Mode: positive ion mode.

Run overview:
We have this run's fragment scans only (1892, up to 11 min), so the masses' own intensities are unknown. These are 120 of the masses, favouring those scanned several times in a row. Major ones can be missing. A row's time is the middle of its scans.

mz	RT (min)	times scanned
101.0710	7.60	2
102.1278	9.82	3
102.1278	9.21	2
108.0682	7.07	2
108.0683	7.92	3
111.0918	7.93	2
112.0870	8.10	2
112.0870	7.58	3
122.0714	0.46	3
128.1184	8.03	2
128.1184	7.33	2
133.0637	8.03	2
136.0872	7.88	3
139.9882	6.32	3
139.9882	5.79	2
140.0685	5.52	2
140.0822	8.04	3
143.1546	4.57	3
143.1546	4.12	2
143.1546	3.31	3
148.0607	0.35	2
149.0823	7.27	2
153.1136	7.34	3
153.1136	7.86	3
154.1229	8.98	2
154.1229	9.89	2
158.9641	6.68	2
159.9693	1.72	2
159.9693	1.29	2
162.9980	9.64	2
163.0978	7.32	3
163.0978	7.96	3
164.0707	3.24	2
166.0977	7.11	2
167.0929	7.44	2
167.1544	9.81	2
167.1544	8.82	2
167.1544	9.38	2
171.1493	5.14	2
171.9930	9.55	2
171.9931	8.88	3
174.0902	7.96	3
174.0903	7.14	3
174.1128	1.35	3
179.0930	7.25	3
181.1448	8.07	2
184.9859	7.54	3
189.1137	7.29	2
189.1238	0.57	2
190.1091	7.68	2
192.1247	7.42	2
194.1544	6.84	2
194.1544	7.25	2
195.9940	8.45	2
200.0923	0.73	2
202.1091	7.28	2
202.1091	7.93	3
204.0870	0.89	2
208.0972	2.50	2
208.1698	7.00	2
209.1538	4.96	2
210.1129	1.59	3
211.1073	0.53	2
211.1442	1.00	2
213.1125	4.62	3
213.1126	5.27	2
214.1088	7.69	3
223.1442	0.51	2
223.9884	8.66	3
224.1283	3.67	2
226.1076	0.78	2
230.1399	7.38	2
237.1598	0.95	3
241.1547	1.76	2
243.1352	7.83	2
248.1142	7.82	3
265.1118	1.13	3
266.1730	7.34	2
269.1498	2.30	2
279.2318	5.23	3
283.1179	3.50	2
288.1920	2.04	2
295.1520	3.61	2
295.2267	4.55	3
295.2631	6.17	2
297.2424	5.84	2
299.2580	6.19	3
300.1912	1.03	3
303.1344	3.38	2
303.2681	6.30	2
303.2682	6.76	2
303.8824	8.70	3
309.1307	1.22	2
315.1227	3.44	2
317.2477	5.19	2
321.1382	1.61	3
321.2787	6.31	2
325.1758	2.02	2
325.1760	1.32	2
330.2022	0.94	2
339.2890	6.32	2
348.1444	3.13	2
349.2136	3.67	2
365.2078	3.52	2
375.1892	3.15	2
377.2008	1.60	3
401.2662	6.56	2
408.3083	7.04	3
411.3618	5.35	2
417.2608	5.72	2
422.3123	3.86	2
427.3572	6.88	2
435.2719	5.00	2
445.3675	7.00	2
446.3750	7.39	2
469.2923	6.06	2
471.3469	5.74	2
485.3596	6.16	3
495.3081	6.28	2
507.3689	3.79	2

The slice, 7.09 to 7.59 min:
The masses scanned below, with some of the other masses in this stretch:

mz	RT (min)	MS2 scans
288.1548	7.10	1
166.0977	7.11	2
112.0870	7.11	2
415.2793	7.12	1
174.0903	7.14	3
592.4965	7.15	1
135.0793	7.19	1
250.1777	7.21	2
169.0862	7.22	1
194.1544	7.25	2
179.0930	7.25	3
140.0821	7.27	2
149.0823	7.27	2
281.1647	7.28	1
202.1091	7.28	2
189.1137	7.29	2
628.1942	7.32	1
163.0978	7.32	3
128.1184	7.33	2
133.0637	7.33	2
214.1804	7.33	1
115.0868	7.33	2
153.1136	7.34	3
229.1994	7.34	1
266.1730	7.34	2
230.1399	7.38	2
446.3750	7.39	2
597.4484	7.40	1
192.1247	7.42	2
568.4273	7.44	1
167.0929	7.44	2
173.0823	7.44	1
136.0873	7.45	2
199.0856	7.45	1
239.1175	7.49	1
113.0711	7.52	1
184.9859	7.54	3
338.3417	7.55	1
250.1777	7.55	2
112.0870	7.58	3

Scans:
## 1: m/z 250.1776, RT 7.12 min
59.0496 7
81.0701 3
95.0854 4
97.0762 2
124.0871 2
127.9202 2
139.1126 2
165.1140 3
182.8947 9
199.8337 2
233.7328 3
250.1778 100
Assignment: The ion is C13H25NNaO2+. Another ion of the same compound would help confirm this.

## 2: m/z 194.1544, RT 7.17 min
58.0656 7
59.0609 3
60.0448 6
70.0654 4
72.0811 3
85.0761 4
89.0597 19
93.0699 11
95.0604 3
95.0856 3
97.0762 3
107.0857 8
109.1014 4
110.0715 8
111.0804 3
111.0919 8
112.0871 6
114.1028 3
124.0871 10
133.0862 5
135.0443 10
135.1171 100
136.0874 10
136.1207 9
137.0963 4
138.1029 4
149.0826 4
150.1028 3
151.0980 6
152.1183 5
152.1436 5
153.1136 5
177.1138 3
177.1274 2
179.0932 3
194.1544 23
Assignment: Best ion formula, uncertain: C12H20NO+. This spectrum alone may not be enough to confirm it.
Peak assignments:
58.0656 C3H8N+ (loss of C9H12O)
60.0448 C2H6NO+ (loss of C10H14)
70.0654 C4H8N+ (loss of C8H12O)
93.0699 C7H9+ (loss of C5H11NO)
107.0857 C8H11+ (loss of C4H9NO)
135.1171 C10H15+ (loss of C2H5NO)
137.0963 C9H13O+ (loss of C3H7N)
152.1436 C10H18N+ (loss of C2H2O)
194.1544 C12H20NO+ precursor

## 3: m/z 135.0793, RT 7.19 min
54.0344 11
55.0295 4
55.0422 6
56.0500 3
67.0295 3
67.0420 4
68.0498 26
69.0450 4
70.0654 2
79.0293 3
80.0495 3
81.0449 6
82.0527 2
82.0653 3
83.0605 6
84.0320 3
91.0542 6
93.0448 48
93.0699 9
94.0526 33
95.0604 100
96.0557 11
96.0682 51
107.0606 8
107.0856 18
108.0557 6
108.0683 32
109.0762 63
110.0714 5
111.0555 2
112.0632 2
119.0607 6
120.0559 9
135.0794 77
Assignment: Neutral losses: HCN to 108.0683, CO to 107.0856. Fragments with one fitting formula: 120.0559 C6H6N3+, 119.0607 C7H7N2+, 108.0557 C5H6N3+, 107.0856 C8H11+, 107.0606 C6H7N2+, 96.0557 C4H6N3+, 95.0604 C5H7N2+, 93.0699 C7H9+, 93.0448 C5H5N2+, 91.0542 C7H7+, 81.0449 C4H5N2+, 68.0498 C4H6N+.

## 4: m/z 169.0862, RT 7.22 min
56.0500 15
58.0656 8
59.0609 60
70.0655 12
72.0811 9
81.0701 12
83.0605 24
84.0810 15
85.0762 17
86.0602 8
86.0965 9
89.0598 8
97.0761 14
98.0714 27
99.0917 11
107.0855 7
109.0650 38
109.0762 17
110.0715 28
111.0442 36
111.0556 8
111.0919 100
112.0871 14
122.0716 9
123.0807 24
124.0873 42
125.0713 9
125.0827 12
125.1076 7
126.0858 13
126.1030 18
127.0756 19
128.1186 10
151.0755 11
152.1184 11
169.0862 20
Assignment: Neutral losses: H2O to 151.0755, C2H2O to 127.0756, CH2O2 to 123.0807, C2H4O2 to 109.0650. Fragments with one fitting formula: 127.0756 C7H11O2+, 125.0713 C6H9N2O+, 124.0873 C6H10N3+, 123.0807 C8H11O+, 122.0716 C6H8N3+, 112.0871 C5H10N3+, 111.0919 C6H11N2+, 111.0556 C5H7N2O+, 111.0442 C6H7O2+, 110.0715 C5H8N3+, 109.0762 C6H9N2+, 109.0650 C7H9O+, 107.0855 C8H11+, 99.0917 C5H11N2+, 98.0714 C4H8N3+, 97.0761 C5H9N2+, 89.0598 C4H9O2+, 81.0701 C6H9+, 59.0609 C2H7N2+, 58.0656 C3H8N+.

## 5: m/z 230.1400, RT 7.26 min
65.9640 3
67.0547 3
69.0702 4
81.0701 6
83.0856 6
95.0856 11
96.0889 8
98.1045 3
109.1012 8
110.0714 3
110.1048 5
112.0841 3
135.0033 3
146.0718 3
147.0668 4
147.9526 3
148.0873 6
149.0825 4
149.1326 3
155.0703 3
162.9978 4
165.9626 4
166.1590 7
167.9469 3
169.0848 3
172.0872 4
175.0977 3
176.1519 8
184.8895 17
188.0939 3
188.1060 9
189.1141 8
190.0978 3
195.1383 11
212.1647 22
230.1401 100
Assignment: Best ion formula, uncertain: C12H16N5+. This spectrum alone may not be enough to confirm it.

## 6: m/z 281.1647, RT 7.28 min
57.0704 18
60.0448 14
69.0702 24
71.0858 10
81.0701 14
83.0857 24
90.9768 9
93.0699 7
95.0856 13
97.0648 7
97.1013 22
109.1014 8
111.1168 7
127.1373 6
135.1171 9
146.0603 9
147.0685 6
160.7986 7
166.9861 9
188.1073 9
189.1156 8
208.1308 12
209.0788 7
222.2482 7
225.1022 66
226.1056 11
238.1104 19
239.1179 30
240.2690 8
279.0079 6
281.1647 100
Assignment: Likely formula C18H20N2O ([M+H]+, ion C18H21N2O+). A better scan would help confirm this.
Peak assignments:
57.0704 C4H9+
60.0448 C2H6NO+
69.0702 C5H9+
71.0858 C5H11+
81.0701 C6H9+
83.0857 C6H11+ (loss of C12H10N2O)
93.0699 C7H9+ (loss of C11H12N2O)
95.0856 C7H11+ (loss of C11H10N2O)
97.0648 C6H9O+ (loss of C12H12N2)
97.1013 C7H13+ (loss of C11H8N2O)
109.1014 C8H13+ (loss of C10H8N2O)
111.1168 C8H15+ (loss of C10H6N2O)
135.1171 C10H15+ (loss of C8H6N2O)
146.0603 C9H8NO+ (loss of C9H13N)
188.1073 C12H14NO+ (loss of C6H7N)
189.1156 C12H15NO+•
225.1022 C14H13N2O+ (loss of C4H8)
238.1104 C15H14N2O+•
239.1179 C15H15N2O+ (loss of C3H6)
281.1647 C18H21N2O+ precursor

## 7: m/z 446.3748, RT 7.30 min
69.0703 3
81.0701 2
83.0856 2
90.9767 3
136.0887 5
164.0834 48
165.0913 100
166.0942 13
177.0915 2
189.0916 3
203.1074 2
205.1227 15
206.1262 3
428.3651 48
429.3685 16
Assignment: Neutral losses: H2O to 428.3651. Candidate ion formulas, none certain: C27H48N3O2+, score 0.84. Top candidate: [M+H]+ of C27H47N3O2. If C27H48N3O2+: assigned ions: 428.3651 C27H46N3O+, 205.1227 C13H17O2+, 165.0913 C10H13O2+.

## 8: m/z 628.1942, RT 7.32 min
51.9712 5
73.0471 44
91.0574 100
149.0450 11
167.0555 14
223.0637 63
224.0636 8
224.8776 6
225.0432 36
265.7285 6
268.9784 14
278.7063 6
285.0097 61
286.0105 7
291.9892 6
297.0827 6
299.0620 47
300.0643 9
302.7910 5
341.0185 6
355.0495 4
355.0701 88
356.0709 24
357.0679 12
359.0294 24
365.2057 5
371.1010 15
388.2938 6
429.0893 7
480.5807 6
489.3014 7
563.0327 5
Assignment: Likely siloxane background ion.

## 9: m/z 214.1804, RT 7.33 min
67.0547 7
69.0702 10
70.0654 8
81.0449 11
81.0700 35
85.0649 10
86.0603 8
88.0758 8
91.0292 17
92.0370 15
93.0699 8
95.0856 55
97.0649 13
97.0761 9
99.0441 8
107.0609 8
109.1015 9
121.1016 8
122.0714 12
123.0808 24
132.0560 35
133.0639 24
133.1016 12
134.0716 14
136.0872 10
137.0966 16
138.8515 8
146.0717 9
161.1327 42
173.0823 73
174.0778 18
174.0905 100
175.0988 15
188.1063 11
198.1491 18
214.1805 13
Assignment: Likely formula C12H20O2 ([M+NH4]+, ion C12H24NO2+). Some main peaks are unassigned, so the spectrum may be mixed.

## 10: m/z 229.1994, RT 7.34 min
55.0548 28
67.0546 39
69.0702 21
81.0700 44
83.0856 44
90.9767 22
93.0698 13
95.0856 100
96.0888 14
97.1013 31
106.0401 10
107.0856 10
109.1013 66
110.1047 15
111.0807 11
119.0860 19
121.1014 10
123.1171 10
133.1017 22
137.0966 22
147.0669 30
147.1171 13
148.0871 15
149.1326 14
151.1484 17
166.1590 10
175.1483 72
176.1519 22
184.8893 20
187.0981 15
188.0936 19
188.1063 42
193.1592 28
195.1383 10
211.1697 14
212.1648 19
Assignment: [M+H]+ of C13H25NO2; a weak lead is 13-aminotridec-8-enoic acid, NCCCCC=CCCCCCCC(=O)O or something close to it. What was isolated is the M+1 isotope of that ion.

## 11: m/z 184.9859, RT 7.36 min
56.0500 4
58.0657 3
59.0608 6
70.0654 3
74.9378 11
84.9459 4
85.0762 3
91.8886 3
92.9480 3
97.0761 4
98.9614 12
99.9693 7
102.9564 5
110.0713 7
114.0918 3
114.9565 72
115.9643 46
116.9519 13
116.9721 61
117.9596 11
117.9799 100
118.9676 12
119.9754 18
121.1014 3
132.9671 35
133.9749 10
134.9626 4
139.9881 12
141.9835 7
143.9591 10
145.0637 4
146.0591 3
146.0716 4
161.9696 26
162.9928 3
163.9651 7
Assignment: Likely inorganic or metal-containing ion. A better scan would help confirm this.

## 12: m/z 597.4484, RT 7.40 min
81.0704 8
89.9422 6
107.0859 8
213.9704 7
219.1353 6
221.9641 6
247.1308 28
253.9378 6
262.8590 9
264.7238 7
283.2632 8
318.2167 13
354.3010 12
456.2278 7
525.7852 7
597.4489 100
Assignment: Fragments with one fitting formula: 107.0859 C8H11+, 81.0704 C6H9+.

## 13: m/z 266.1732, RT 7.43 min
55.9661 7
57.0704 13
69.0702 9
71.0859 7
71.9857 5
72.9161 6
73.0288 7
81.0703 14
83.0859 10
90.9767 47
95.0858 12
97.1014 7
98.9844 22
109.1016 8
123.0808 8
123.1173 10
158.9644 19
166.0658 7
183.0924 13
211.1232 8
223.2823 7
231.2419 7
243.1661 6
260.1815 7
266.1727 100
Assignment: Best ion formula, uncertain: C13H25NNaO3+. Another ion of the same compound would help confirm this.

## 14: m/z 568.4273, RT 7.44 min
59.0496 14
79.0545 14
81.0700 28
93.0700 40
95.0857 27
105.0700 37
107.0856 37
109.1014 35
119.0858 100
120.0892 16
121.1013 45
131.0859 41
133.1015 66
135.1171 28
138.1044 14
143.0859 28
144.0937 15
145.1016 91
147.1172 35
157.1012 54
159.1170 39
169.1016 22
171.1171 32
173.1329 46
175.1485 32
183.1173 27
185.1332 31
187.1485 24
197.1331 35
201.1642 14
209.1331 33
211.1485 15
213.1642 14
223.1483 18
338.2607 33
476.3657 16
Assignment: Fragments with one fitting formula: 173.1329 C13H17+, 171.1171 C13H15+, 169.1016 C13H13+, 159.1170 C12H15+, 157.1012 C12H13+, 147.1172 C11H15+, 145.1016 C11H13+, 143.0859 C11H11+, 135.1171 C10H15+, 133.1015 C10H13+, 131.0859 C10H11+, 121.1013 C9H13+, 119.0858 C9H11+, 109.1014 C8H13+, 107.0856 C8H11+, 105.0700 C8H9+, 95.0857 C7H11+, 93.0700 C7H9+, 81.0700 C6H9+, 79.0545 C6H7+, 59.0496 C3H7O+. Candidate ion formulas, none certain: C36H59NO2P+, score 0.11.

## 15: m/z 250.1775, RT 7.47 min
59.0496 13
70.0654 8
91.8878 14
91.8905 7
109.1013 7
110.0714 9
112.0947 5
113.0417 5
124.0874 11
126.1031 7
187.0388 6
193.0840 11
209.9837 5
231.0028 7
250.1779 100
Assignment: The ion is C13H25NNaO2+. Another ion of the same compound would help confirm this.

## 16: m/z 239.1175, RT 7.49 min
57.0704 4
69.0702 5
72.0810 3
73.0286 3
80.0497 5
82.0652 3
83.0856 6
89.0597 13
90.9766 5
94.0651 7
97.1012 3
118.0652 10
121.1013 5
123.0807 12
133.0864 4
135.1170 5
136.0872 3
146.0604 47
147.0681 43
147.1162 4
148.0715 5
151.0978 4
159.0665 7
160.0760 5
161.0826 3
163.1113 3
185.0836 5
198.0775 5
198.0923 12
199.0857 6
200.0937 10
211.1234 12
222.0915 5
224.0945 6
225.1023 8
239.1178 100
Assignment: Likely formula C15H14N2O ([M+H]+, ion C15H15N2O+). A better scan would help confirm this.
Peak assignments:
57.0704 C4H9+ (loss of C11H6N2O)
69.0702 C5H9+ (loss of C10H6N2O)
80.0497 C5H6N+ (loss of C10H9NO)
82.0652 C5H8N+ (loss of C10H7NO)
94.0651 C6H8N+ (loss of C9H7NO)
118.0652 C8H8N+ (loss of C7H7NO)
123.0807 C8H11O+ (loss of C7H4N2)
146.0604 C9H8NO+ (loss of C6H7N)
147.0681 C9H9NO+•
160.0760 C10H10NO+ (loss of C5H5N)
185.0836 C12H11NO+•
198.0923 C13H12NO+ (loss of C2H3N)
211.1234 C14H15N2+ (loss of CO)
222.0915 C15H12NO+ (loss of NH3)
224.0945 C14H12N2O+•
225.1023 C14H13N2O+ (loss of CH2)
239.1178 C15H15N2O+ precursor

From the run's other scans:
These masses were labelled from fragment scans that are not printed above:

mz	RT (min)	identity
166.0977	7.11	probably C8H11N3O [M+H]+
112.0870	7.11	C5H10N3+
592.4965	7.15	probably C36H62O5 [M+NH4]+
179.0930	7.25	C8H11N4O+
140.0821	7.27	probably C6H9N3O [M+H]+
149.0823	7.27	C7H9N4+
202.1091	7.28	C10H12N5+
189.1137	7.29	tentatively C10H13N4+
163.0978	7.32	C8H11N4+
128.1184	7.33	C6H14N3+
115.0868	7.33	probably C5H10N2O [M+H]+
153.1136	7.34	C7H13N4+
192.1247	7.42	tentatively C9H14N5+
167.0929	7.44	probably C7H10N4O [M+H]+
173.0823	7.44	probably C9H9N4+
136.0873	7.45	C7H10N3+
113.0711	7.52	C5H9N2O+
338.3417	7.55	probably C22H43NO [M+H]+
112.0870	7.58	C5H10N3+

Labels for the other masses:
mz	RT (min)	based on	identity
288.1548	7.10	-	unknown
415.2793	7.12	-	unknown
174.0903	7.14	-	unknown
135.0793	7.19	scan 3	unknown
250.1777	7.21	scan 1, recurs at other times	probably C13H25NNaO2+ (perhaps background, or a peak's tail)
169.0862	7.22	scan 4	unknown
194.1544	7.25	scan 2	tentatively C12H20NO+
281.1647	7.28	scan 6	probably C18H20N2O [M+H]+
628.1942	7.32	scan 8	probably a siloxane background ion
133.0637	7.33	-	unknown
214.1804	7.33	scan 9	probably C12H20O2 [M+NH4]+ (the spectrum may be mixed)
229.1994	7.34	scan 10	perhaps an isotope peak of C13H26NO2+
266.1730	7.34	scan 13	tentatively C13H25NNaO3+
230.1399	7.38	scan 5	tentatively C12H16N5+
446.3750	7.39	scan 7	unknown
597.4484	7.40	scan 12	unknown
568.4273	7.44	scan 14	unknown
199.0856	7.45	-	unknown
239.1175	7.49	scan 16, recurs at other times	probably C15H14N2O [M+H]+ (perhaps background, or a peak's tail)
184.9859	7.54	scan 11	probably an inorganic or metal-containing ion
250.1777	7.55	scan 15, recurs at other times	probably C13H25NNaO2+ (perhaps background, or a peak's tail)